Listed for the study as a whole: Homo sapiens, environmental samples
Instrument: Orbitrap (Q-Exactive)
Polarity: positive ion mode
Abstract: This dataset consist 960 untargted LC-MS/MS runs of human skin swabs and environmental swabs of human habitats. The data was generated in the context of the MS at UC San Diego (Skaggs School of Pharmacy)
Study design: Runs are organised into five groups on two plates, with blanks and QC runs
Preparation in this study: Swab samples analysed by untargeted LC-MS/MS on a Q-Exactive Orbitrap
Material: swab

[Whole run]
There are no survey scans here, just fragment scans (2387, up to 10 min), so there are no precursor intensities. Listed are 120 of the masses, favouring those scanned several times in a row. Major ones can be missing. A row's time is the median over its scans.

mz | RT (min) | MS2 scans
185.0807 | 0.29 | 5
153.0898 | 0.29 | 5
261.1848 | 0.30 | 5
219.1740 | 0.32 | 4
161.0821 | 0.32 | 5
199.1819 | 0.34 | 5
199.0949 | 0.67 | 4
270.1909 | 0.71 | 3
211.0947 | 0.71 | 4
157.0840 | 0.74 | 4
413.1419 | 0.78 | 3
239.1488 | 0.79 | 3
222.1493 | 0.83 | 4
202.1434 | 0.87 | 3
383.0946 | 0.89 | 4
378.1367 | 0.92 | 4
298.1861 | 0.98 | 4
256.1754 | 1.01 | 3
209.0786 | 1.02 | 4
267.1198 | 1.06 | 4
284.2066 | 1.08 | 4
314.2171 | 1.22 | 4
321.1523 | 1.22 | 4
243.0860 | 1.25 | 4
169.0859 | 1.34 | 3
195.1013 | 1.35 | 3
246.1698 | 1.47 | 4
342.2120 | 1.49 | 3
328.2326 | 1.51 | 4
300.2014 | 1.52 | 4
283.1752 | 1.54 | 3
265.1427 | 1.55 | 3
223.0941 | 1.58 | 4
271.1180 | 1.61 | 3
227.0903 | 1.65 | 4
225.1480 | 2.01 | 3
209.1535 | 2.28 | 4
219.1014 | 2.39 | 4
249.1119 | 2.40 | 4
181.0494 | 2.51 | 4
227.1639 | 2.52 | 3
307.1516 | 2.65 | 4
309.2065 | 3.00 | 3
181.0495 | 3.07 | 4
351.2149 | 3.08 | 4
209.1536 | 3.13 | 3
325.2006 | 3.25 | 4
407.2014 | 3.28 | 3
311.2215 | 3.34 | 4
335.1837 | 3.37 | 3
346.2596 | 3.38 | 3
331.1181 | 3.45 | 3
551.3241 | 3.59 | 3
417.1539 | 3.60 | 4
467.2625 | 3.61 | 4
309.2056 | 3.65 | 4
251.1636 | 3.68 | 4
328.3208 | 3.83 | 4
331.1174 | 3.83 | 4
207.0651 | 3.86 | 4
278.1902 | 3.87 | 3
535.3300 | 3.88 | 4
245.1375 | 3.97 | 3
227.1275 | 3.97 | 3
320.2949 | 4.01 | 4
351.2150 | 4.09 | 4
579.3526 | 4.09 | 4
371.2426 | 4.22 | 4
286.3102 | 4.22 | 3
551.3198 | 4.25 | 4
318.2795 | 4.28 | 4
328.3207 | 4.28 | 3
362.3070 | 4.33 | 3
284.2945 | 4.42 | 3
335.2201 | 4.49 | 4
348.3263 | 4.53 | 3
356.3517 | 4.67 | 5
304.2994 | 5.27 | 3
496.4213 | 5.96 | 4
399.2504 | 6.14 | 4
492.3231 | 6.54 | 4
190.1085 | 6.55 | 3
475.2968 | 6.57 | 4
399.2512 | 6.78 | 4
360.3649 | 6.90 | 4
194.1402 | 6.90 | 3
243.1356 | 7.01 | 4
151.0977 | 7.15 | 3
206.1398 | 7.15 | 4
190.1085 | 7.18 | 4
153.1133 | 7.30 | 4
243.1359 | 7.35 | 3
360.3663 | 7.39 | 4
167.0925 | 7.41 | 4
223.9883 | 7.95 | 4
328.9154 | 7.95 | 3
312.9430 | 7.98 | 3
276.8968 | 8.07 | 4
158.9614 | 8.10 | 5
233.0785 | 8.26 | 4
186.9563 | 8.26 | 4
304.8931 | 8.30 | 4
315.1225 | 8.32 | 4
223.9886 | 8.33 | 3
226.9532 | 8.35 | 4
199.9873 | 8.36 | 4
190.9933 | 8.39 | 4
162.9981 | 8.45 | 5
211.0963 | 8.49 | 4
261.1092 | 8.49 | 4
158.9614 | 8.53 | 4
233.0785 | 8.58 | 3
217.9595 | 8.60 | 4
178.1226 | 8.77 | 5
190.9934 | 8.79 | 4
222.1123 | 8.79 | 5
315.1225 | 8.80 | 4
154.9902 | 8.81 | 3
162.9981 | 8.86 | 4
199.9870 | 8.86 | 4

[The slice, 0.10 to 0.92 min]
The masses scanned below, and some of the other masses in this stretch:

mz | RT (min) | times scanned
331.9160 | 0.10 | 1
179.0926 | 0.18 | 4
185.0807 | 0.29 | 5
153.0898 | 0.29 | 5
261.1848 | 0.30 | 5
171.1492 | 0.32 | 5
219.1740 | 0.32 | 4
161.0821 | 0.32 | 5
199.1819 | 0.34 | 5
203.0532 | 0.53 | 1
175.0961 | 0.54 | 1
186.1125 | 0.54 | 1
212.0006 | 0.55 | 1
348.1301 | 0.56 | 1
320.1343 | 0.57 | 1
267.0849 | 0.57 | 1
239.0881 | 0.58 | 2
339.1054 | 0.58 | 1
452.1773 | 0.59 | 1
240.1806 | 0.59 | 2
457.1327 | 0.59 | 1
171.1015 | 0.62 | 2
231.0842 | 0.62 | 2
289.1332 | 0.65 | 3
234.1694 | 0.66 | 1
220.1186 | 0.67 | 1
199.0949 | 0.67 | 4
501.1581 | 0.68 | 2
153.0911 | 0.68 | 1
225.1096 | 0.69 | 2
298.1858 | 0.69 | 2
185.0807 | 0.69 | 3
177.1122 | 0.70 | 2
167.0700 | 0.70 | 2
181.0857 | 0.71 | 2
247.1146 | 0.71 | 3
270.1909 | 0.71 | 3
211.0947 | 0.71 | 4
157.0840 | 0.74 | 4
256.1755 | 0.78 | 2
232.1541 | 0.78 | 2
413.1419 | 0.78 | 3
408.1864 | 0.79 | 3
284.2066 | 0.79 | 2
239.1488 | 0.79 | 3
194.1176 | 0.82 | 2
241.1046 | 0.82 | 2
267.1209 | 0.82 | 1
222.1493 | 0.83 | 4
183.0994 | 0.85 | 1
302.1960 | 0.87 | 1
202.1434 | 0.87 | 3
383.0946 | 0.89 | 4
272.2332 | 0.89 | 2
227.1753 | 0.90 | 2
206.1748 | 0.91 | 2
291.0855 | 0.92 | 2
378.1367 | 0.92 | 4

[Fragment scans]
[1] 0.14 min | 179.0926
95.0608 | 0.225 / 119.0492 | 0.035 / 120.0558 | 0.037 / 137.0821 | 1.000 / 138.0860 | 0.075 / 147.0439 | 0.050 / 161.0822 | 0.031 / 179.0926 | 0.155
The ion is C8H11N4O+.
Peak assignments:
95.0608 C5H7N2+ (C3H4N2O lost)
137.0821 C6H9N4+ (C2H2O lost)
179.0926 C8H11N4O+ precursor

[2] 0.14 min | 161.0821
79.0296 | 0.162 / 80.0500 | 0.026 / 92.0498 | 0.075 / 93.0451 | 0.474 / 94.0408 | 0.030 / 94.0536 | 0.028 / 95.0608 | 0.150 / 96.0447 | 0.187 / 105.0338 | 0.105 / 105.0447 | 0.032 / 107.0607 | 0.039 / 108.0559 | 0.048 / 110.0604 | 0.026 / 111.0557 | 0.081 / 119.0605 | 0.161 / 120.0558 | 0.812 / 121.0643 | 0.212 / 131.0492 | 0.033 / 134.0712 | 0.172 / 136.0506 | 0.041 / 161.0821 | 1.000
The ion is C8H9N4+.
Peak assignments:
79.0296 C4H3N2+ (C4H6N2 lost)
92.0498 C6H6N+ (C2H3N3 lost)
93.0451 C5H5N2+ (C3H4N2 lost)
95.0608 C5H7N2+ (C3H2N2 lost)
107.0607 C6H7N2+ (C2H2N2 lost)
108.0559 C5H6N3+ (C3H3N lost)
119.0605 C7H7N2+ (CH2N2 lost)
120.0558 C6H6N3+ (C2H3N lost)
121.0643 C6H7N3+•
134.0712 C7H8N3+ (HCN lost)
161.0821 C8H9N4+ precursor

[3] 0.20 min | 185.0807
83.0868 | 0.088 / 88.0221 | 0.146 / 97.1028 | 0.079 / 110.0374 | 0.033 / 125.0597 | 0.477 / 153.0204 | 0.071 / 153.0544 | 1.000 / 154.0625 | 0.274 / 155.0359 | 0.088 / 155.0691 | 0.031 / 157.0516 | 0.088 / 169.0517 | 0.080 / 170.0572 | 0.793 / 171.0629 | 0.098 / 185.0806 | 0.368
Ion C9H13O4+, likely [M+H]+ of C9H12O4; structure open. Class: Phenols.
Peak assignments:
125.0597 C7H9O2+ (C2H4O2 lost)
153.0544 C8H9O3+ (CH4O lost)
154.0625 C8H10O3+•
170.0572 C8H10O4+•
185.0806 C9H13O4+ precursor

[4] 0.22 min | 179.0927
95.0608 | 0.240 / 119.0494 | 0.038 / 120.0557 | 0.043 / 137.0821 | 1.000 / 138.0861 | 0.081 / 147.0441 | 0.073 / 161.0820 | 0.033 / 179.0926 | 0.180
Ion formula probably C8H11N4O+.
Peak assignments:
95.0608 C5H7N2+ (C3H4N2O lost)
120.0557 C6H6N3+ (C2H5NO lost)
137.0821 C6H9N4+ (C2H2O lost)
179.0926 C8H11N4O+ precursor

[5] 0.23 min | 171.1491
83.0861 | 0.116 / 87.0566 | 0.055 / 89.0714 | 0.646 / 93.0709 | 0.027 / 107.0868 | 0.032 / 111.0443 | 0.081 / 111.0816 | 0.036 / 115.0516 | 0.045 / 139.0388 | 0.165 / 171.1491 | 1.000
Ion C9H19N2O+, likely [M+H]+ of C9H18N2O; structure open.
Peak assignments:
83.0861 C6H11+ (C3H8N2O lost)
89.0714 C3H9N2O+ (C6H10 lost)
171.1491 C9H19N2O+ precursor
Possible structures for C9H18N2O [M+H]+ (probability):
0.25 3-Cyclohexyl-1,1-dimethylurea, CN(C)C(=O)NC1CCCCC1
0.05 1-Cyclohexyl-3-ethylurea, CCNC(=O)NC1CCCCC1
0.70 not listed

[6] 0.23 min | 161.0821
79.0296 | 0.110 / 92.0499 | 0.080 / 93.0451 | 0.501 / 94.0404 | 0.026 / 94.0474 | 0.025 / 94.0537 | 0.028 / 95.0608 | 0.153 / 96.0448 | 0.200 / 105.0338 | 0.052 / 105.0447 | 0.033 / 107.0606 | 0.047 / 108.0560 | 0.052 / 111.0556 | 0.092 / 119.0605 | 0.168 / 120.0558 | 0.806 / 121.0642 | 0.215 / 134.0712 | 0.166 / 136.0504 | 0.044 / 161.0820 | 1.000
The ion is C8H9N4+.
Peak assignments:
79.0296 C4H3N2+ (C4H6N2 lost)
92.0499 C6H6N+ (C2H3N3 lost)
93.0451 C5H5N2+ (C3H4N2 lost)
95.0608 C5H7N2+ (C3H2N2 lost)
105.0447 C6H5N2+ (C2H4N2 lost)
107.0606 C6H7N2+ (C2H2N2 lost)
108.0560 C5H6N3+ (C3H3N lost)
119.0605 C7H7N2+ (CH2N2 lost)
120.0558 C6H6N3+ (C2H3N lost)
121.0642 C6H7N3+•
134.0712 C7H8N3+ (HCN lost)
161.0820 C8H9N4+ precursor

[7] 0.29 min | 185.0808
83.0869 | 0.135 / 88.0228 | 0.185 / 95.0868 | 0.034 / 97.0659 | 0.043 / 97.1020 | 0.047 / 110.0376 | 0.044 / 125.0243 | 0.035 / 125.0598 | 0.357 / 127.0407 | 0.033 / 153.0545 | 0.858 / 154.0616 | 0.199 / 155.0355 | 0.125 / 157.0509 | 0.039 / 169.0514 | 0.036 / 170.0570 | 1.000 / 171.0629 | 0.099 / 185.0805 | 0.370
Ion C9H13O4+, likely [M+H]+ of C9H12O4; structure open.
Peak assignments:
97.1020 C7H13+ (C2O4 lost)
125.0598 C7H9O2+ (C2H4O2 lost)
153.0545 C8H9O3+ (CH4O lost)
154.0616 C8H10O3+•
170.0570 C8H10O4+•
185.0805 C9H13O4+ precursor

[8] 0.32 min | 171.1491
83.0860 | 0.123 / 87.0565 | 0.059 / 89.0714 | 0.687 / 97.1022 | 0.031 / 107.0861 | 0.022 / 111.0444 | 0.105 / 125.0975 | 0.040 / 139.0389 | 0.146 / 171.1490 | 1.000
Ion C9H19N2O+, likely [M+H]+ of C9H18N2O; structure open.
Peak assignments:
83.0860 C6H11+ (C3H8N2O lost)
89.0714 C3H9N2O+ (C6H10 lost)
97.1022 C7H13+ (C2H6N2O lost)
171.1490 C9H19N2O+ precursor
Possible structures for C9H18N2O [M+H]+ (probability):
0.25 3-Cyclohexyl-1,1-dimethylurea, CN(C)C(=O)NC1CCCCC1
0.05 1-Cyclohexyl-3-ethylurea, CCNC(=O)NC1CCCCC1
0.70 not listed

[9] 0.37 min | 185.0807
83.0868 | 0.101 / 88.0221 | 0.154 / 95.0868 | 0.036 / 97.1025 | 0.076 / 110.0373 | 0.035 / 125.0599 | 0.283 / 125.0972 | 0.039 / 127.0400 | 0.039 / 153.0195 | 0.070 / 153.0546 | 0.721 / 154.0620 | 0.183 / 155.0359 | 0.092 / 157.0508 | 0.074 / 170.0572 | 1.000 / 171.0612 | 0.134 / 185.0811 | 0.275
Ion C9H13O4+, likely [M+H]+ of C9H12O4; structure open. Class: Phenols.
Peak assignments:
125.0599 C7H9O2+ (C2H4O2 lost)
153.0546 C8H9O3+ (CH4O lost)
154.0620 C8H10O3+•
170.0572 C8H10O4+•
185.0811 C9H13O4+ precursor

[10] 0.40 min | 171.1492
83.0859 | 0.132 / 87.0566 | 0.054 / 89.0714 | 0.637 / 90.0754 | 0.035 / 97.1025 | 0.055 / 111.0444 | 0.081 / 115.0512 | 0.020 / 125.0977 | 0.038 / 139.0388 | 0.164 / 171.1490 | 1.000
Ion C9H19N2O+, likely [M+H]+ of C9H18N2O; structure open.
Peak assignments:
83.0859 C6H11+ (C3H8N2O lost)
89.0714 C3H9N2O+ (C6H10 lost)
171.1490 C9H19N2O+ precursor
Possible structures for C9H18N2O [M+H]+ (probability):
0.25 3-Cyclohexyl-1,1-dimethylurea, CN(C)C(=O)NC1CCCCC1
0.05 1-Cyclohexyl-3-ethylurea, CCNC(=O)NC1CCCCC1
0.70 not listed

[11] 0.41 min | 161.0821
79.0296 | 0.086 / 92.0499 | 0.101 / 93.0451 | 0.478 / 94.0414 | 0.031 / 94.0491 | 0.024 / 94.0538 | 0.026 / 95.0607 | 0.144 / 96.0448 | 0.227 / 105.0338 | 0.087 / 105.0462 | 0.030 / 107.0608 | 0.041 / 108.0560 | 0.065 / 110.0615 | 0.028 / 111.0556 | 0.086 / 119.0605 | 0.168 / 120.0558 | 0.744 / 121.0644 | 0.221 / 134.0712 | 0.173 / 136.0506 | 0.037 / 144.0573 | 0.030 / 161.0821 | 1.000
The ion is C8H9N4+.
Peak assignments:
79.0296 C4H3N2+ (C4H6N2 lost)
92.0499 C6H6N+ (C2H3N3 lost)
93.0451 C5H5N2+ (C3H4N2 lost)
95.0607 C5H7N2+ (C3H2N2 lost)
107.0608 C6H7N2+ (C2H2N2 lost)
108.0560 C5H6N3+ (C3H3N lost)
119.0605 C7H7N2+ (CH2N2 lost)
120.0558 C6H6N3+ (C2H3N lost)
121.0644 C6H7N3+•
134.0712 C7H8N3+ (HCN lost)
161.0821 C8H9N4+ precursor

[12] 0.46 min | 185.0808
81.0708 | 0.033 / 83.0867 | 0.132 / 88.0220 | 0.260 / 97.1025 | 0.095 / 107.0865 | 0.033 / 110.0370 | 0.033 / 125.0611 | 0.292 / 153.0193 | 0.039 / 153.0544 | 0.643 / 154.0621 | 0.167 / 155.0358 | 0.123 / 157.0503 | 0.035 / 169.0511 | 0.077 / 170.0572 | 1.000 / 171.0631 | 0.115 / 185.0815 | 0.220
Ion C9H13O4+, likely [M+H]+ of C9H12O4; structure open.
Peak assignments:
153.0544 C8H9O3+ (CH4O lost)
154.0621 C8H10O3+•
170.0572 C8H10O4+•
185.0815 C9H13O4+ precursor

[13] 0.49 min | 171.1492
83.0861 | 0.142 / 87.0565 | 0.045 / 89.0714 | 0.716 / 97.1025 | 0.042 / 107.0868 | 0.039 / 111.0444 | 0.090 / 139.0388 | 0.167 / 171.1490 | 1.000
Ion C9H19N2O+, likely [M+H]+ of C9H18N2O; structure open.
Peak assignments:
83.0861 C6H11+ (C3H8N2O lost)
89.0714 C3H9N2O+ (C6H10 lost)
171.1490 C9H19N2O+ precursor
Possible structures for C9H18N2O [M+H]+ (probability):
0.25 3-Cyclohexyl-1,1-dimethylurea, CN(C)C(=O)NC1CCCCC1
0.05 1-Cyclohexyl-3-ethylurea, CCNC(=O)NC1CCCCC1
0.70 not listed

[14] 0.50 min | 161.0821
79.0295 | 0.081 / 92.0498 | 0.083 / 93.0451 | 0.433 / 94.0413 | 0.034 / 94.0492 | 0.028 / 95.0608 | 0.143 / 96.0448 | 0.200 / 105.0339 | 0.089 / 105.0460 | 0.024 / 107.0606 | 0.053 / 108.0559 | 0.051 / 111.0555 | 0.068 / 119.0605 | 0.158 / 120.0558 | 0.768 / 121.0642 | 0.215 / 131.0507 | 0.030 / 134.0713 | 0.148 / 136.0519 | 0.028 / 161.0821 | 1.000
The ion is C8H9N4+.
Peak assignments:
79.0295 C4H3N2+ (C4H6N2 lost)
92.0498 C6H6N+ (C2H3N3 lost)
93.0451 C5H5N2+ (C3H4N2 lost)
95.0608 C5H7N2+ (C3H2N2 lost)
107.0606 C6H7N2+ (C2H2N2 lost)
108.0559 C5H6N3+ (C3H3N lost)
119.0605 C7H7N2+ (CH2N2 lost)
120.0558 C6H6N3+ (C2H3N lost)
121.0642 C6H7N3+•
134.0713 C7H8N3+ (HCN lost)
161.0821 C8H9N4+ precursor

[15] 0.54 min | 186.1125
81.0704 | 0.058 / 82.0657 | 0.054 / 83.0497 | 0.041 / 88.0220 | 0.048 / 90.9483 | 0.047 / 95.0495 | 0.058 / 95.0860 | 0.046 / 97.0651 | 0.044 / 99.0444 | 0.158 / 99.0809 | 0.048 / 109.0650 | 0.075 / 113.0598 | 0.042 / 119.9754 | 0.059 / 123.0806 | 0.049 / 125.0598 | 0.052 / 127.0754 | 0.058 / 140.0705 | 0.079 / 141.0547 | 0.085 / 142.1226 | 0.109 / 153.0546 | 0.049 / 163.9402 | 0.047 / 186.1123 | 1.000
The ion is C9H16NO3+.
Peak assignments:
81.0704 C6H9+
83.0497 C5H7O+
95.0495 C6H7O+ (C3H9NO2 lost)
95.0860 C7H11+ (C2H5NO3 lost)
97.0651 C6H9O+ (C3H7NO2 lost)
99.0444 C5H7O2+ (C4H9NO lost)
99.0809 C6H11O+ (C3H5NO2 lost)
109.0650 C7H9O+ (C2H7NO2 lost)
113.0598 C6H9O2+ (C3H7NO lost)
123.0806 C8H11O+ (CH5NO2 lost)
125.0598 C7H9O2+ (C2H7NO lost)
127.0754 C7H11O2+ (C2H5NO lost)
141.0547 C7H9O3+ (C2H7N lost)
186.1123 C9H16NO3+ precursor

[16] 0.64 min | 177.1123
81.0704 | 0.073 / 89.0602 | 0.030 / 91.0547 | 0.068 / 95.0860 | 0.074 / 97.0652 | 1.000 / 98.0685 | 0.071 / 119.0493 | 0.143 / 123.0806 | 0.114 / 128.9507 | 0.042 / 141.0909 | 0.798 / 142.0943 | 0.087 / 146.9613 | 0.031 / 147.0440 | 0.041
Ion C8H17O4+, likely [M+H]+ of C8H16O4; structure open.
Peak assignments:
81.0704 C6H9+
91.0547 C7H7+
95.0860 C7H11+
97.0652 C6H9O+
123.0806 C8H11O+ (3 H2O lost)
141.0909 C8H13O2+ (2 H2O lost)
Possible structures for C8H16O4 [M+H]+ (probability):
0.18 CC(O)C1(O)CCC(O)OC1C (in silico)
0.04 2,3-Dihydropyrenophorolic acid, CC(O)CCC(O)CCC(=O)O
0.78 not listed

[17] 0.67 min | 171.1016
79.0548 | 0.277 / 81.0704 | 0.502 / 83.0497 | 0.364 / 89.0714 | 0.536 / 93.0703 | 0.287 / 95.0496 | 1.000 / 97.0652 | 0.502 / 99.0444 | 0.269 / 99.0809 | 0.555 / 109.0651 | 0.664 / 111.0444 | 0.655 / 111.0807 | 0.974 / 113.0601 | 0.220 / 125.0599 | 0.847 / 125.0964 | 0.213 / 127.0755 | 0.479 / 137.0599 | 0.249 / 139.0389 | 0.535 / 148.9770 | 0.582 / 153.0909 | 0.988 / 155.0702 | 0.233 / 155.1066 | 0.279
The ion is C9H15O3+.
Peak assignments:
79.0548 C6H7+ (C3H8O3 lost)
81.0704 C6H9+ (C3H6O3 lost)
83.0497 C5H7O+ (C4H8O2 lost)
93.0703 C7H9+ (C2H6O3 lost)
95.0496 C6H7O+ (C3H8O2 lost)
97.0652 C6H9O+ (C3H6O2 lost)
99.0444 C5H7O2+ (C4H8O lost)
99.0809 C6H11O+ (C3H4O2 lost)
109.0651 C7H9O+ (C2H6O2 lost)
111.0444 C6H7O2+ (C3H8O lost)
111.0807 C7H11O+ (C2H4O2 lost)
113.0601 C6H9O2+ (C3H6O lost)
125.0599 C7H9O2+ (C2H6O lost)
125.0964 C8H13O+ (CH2O2 lost)
127.0755 C7H11O2+ (C2H4O lost)
137.0599 C8H9O2+
153.0909 C9H13O2+ (H2O lost)
155.0702 C8H11O3+ (CH4 lost)

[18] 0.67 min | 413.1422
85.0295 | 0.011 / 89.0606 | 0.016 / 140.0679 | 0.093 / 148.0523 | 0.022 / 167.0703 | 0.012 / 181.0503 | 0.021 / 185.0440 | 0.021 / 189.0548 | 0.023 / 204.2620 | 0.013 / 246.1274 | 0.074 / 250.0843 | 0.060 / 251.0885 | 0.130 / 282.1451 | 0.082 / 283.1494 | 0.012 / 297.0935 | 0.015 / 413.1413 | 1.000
Ion C17H26NaO10+, likely [M+Na]+ of C17H26O10; structure open.
Peak assignments:
89.0606 C4H9O2+
148.0523 C9H8O2+•
167.0703 C9H11O3+
181.0503 C9H9O4+
185.0440 C8H9O5+
189.0548 C11H9O3+
251.0885 C11H16NaO5+
282.1451 C15H22O5+•
297.0935 C12H18NaO7+
413.1413 C17H26NaO10+ precursor
Possible structures for C17H26O10 [M+Na]+ (probability):
0.50 COc1cc(CC(O)CO)cc(OC)c1OC1OC(CO)C(O)C(O)C1O
0.50 not listed

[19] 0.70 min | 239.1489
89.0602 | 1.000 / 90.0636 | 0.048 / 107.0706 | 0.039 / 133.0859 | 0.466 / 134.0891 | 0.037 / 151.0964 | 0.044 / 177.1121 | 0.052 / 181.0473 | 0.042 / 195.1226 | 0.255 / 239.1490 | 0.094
The ion is C10H23O6+. Possibly formed in the source.
Peak assignments:
89.0602 C4H9O2+
133.0859 C6H13O3+
151.0964 C6H15O4+ (C4H8O2 lost)
177.1121 C8H17O4+ (C2H6O2 lost)
195.1226 C8H19O5+ (C2H4O lost)
239.1490 C10H23O6+ precursor

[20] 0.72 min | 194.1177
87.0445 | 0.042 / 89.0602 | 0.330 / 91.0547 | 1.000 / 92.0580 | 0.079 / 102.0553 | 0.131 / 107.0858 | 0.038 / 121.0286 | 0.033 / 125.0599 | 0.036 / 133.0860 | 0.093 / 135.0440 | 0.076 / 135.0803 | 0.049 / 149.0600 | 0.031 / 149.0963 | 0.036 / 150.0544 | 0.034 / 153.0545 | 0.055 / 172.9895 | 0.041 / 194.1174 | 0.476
The ion is C11H16NO2+.
Peak assignments:
87.0445 C4H7O2+
91.0547 C7H7+
102.0553 C4H8NO2+ (C7H8 lost)
135.0440 C8H7O2+ (C3H9N lost)
135.0803 C9H11O+ (C2H5NO lost)
194.1174 C11H16NO2+ precursor
Possible structures (probability):
0.26 benzyl-(carboxymethyl)-dimethylazanium, C[N+](C)(CC(=O)O)Cc1ccccc1 as [M]+
0.05 1-benzylpyrrolidine-3,4-diol, OC1CN(Cc2ccccc2)CC1O as [M+H]+
0.69 not listed

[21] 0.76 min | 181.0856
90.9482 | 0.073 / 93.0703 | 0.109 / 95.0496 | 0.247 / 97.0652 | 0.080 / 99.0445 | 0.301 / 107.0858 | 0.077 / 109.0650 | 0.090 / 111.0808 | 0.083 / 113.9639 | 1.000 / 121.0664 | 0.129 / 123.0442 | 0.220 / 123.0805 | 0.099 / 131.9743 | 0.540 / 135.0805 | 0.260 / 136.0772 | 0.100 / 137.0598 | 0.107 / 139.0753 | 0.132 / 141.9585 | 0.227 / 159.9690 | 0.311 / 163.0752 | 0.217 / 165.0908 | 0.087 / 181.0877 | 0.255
Ion formula probably C10H13O3+. Some main peaks are unassigned, so the spectrum may be mixed.

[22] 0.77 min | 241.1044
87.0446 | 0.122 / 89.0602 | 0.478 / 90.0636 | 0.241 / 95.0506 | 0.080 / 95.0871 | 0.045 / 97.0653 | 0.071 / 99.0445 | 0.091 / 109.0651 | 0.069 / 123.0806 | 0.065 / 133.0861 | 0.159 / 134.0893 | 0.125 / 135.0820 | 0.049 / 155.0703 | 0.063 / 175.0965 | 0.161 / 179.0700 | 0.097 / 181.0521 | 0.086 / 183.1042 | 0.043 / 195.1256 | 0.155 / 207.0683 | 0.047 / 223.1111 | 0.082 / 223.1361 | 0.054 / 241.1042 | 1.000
Ion formula probably C10H18NaO5+. This ion alone may not settle the call.
Peak assignments:
87.0446 C4H7O2+
89.0602 C4H9O2+
97.0653 C6H9O+
99.0445 C5H7O2+
109.0651 C7H9O+
123.0806 C8H11O+
133.0861 C6H13O3+
155.0703 C8H11O3+
175.0965 C8H15O4+ (C2H3NaO lost)
241.1042 C10H18NaO5+ precursor

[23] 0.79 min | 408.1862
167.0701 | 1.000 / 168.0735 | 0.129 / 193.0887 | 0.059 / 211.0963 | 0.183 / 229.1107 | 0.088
Elutes with scan 18, and together they fit one molecule, C17H26O10, as [M+Na]+ there and [M+NH4]+ here. [M+NH4]+ of C17H26O10; a weak lead is COc1cc(CC(O)CO)cc(OC)c1OC1OC(CO)C(O)C(O)C1O or something close to it.
Peak assignments:
167.0701 C9H11O3+
211.0963 C11H15O4+

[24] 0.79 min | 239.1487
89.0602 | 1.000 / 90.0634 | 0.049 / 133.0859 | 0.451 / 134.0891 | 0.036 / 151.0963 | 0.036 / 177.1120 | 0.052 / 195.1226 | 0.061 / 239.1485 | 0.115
The ion is C10H23O6+. Possibly formed in the source.
Peak assignments:
89.0602 C4H9O2+
133.0859 C6H13O3+
177.1120 C8H17O4+ (C2H6O2 lost)
195.1226 C8H19O5+ (C2H4O lost)
239.1485 C10H23O6+ precursor

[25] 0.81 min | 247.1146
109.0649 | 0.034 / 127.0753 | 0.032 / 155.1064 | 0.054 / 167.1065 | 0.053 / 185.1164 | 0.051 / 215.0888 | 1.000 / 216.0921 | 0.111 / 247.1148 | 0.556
Ion formula probably C9H20NaO6+. A better scan would help confirm this.
Peak assignments:
155.1064 C9H15O2+
215.0888 C8H16NaO5+ (CH4O lost)
247.1148 C9H20NaO6+ precursor

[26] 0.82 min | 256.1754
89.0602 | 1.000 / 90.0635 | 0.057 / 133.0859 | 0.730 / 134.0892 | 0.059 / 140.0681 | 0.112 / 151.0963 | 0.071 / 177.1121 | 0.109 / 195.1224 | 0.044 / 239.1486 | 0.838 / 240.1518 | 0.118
[M+NH4]+ of C10H22O6, probably pentaethylene glycol, OCCOCCOCCOCCOCCO.
Peak assignments:
89.0602 C4H9O2+ (piece *CCOCCO)
133.0859 C6H13O3+ (piece *CCOCCOCCO)
151.0963 C6H15O4+ (piece *OCCOCCOCCO)
177.1121 C8H17O4+ (piece *CCOCCOCCOCCO)
195.1224 C8H19O5+ (piece *OCCOCCOCCOCCO)
239.1486 C10H23O6+ (NH3 lost)
Possible structures for C10H22O6 [M+NH4]+ (probability):
0.90 pentaethylene glycol, OCCOCCOCCOCCOCCO
0.10 not listed

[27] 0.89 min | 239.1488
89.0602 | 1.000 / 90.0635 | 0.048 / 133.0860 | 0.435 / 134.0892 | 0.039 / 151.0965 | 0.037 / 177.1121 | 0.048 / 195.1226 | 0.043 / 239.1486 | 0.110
Comes out with scan 26, and together they fit one molecule, C10H22O6, as [M+NH4]+ there and [M+H]+ here. The ion is then C10H23O6+.
Peak assignments:
89.0602 C4H9O2+
133.0860 C6H13O3+
177.1121 C8H17O4+ (C2H6O2 lost)
195.1226 C8H19O5+ (C2H4O lost)
239.1486 C10H23O6+ precursor

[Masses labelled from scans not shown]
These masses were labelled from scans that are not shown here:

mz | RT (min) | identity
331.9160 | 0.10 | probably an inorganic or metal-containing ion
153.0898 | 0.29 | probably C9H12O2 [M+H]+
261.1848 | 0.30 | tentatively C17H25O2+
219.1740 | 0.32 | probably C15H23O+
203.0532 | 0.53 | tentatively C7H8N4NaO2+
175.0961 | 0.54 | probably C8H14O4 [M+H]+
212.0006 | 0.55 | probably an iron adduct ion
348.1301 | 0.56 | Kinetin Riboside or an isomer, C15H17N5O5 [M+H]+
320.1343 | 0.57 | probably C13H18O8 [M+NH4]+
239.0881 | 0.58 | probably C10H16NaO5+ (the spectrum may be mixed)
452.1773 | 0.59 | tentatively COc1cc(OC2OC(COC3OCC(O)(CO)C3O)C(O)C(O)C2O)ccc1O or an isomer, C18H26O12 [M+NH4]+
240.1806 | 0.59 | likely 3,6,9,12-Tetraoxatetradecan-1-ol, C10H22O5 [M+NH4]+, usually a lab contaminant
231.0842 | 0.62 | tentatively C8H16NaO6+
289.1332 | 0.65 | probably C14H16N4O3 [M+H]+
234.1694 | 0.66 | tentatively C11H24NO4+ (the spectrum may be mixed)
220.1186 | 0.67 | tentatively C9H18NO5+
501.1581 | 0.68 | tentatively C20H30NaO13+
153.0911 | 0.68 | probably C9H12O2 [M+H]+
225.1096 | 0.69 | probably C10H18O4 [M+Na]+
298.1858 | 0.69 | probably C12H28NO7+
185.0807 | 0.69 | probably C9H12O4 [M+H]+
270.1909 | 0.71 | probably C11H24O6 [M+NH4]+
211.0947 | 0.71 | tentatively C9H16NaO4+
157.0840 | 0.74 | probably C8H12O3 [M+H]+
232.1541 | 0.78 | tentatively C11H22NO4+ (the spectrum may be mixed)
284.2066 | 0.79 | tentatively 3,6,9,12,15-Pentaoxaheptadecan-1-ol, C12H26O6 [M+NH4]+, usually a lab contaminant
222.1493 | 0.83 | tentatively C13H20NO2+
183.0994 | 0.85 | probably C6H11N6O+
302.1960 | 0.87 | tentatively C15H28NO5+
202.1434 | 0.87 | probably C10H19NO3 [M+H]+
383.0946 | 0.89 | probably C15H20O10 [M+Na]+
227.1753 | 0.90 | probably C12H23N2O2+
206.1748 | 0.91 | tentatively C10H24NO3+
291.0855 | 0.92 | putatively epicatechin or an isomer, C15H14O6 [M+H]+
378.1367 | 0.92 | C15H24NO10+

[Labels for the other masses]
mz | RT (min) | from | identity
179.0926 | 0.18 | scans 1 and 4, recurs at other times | C8H11N4O+ (perhaps background, or a peak's tail)
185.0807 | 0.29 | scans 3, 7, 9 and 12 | probably C9H12O4 [M+H]+
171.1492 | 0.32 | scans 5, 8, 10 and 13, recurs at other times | probably C9H18N2O [M+H]+ (perhaps background, or a peak's tail)
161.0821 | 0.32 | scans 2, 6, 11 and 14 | C8H9N4+
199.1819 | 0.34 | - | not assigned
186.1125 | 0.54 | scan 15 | C9H16NO3+
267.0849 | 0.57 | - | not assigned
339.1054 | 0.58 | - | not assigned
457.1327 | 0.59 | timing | probably [M+Na]+ of the molecule that gives 452.1773 (C18H26O12)
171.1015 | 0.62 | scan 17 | C9H15O3+
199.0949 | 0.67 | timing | probably [M+Na]+ of the molecule that gives 177.1122 (C8H16O4)
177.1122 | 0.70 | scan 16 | probably C8H16O4 [M+H]+
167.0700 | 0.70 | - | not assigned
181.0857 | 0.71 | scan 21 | tentatively C10H13O3+ (the spectrum may be mixed)
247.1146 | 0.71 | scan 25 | tentatively C9H20NaO6+
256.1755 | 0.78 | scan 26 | likely pentaethylene glycol, C10H22O6 [M+NH4]+, usually a lab contaminant
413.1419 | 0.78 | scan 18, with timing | probably [M+Na]+ of the molecule that gives 408.1864 (tentatively COc1cc(CC(O)CO)cc(OC)c1OC1OC(CO)C(O)C(O)C1O or an isomer)
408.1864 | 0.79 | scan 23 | tentatively COc1cc(CC(O)CO)cc(OC)c1OC1OC(CO)C(O)C(O)C1O or an isomer, C17H26O10 [M+NH4]+
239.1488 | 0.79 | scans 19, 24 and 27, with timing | probably [M+H]+ of the molecule that gives 256.1755 (likely pentaethylene glycol), usually a lab contaminant
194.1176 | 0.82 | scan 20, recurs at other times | C11H16NO2+ (perhaps background, or a peak's tail)
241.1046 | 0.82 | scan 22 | tentatively C10H18NaO5+
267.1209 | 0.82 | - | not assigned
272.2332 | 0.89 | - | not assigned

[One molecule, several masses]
- At 0.59 min, 2 masses probably come from one molecule, tentatively COc1cc(OC2OC(COC3OCC(O)(CO)C3O)C(O)C(O)C2O)ccc1O or an isomer (C18H26O12): 452.1773 [M+NH4]+ and 457.1327 [M+Na]+.
- At 0.70 min, 2 masses probably come from one molecule, C8H16O4: 177.1122 [M+H]+ and 199.0949 [M+Na]+.
- At 0.78 min, 2 masses probably come from one molecule, likely pentaethylene glycol (C10H22O6), usually a lab contaminant: 256.1755 [M+NH4]+ and 239.1488 [M+H]+.
- At 0.79 min, 2 masses probably come from one molecule, tentatively COc1cc(CC(O)CO)cc(OC)c1OC1OC(CO)C(O)C(O)C1O or an isomer (C17H26O10): 408.1864 [M+NH4]+ and 413.1419 [M+Na]+.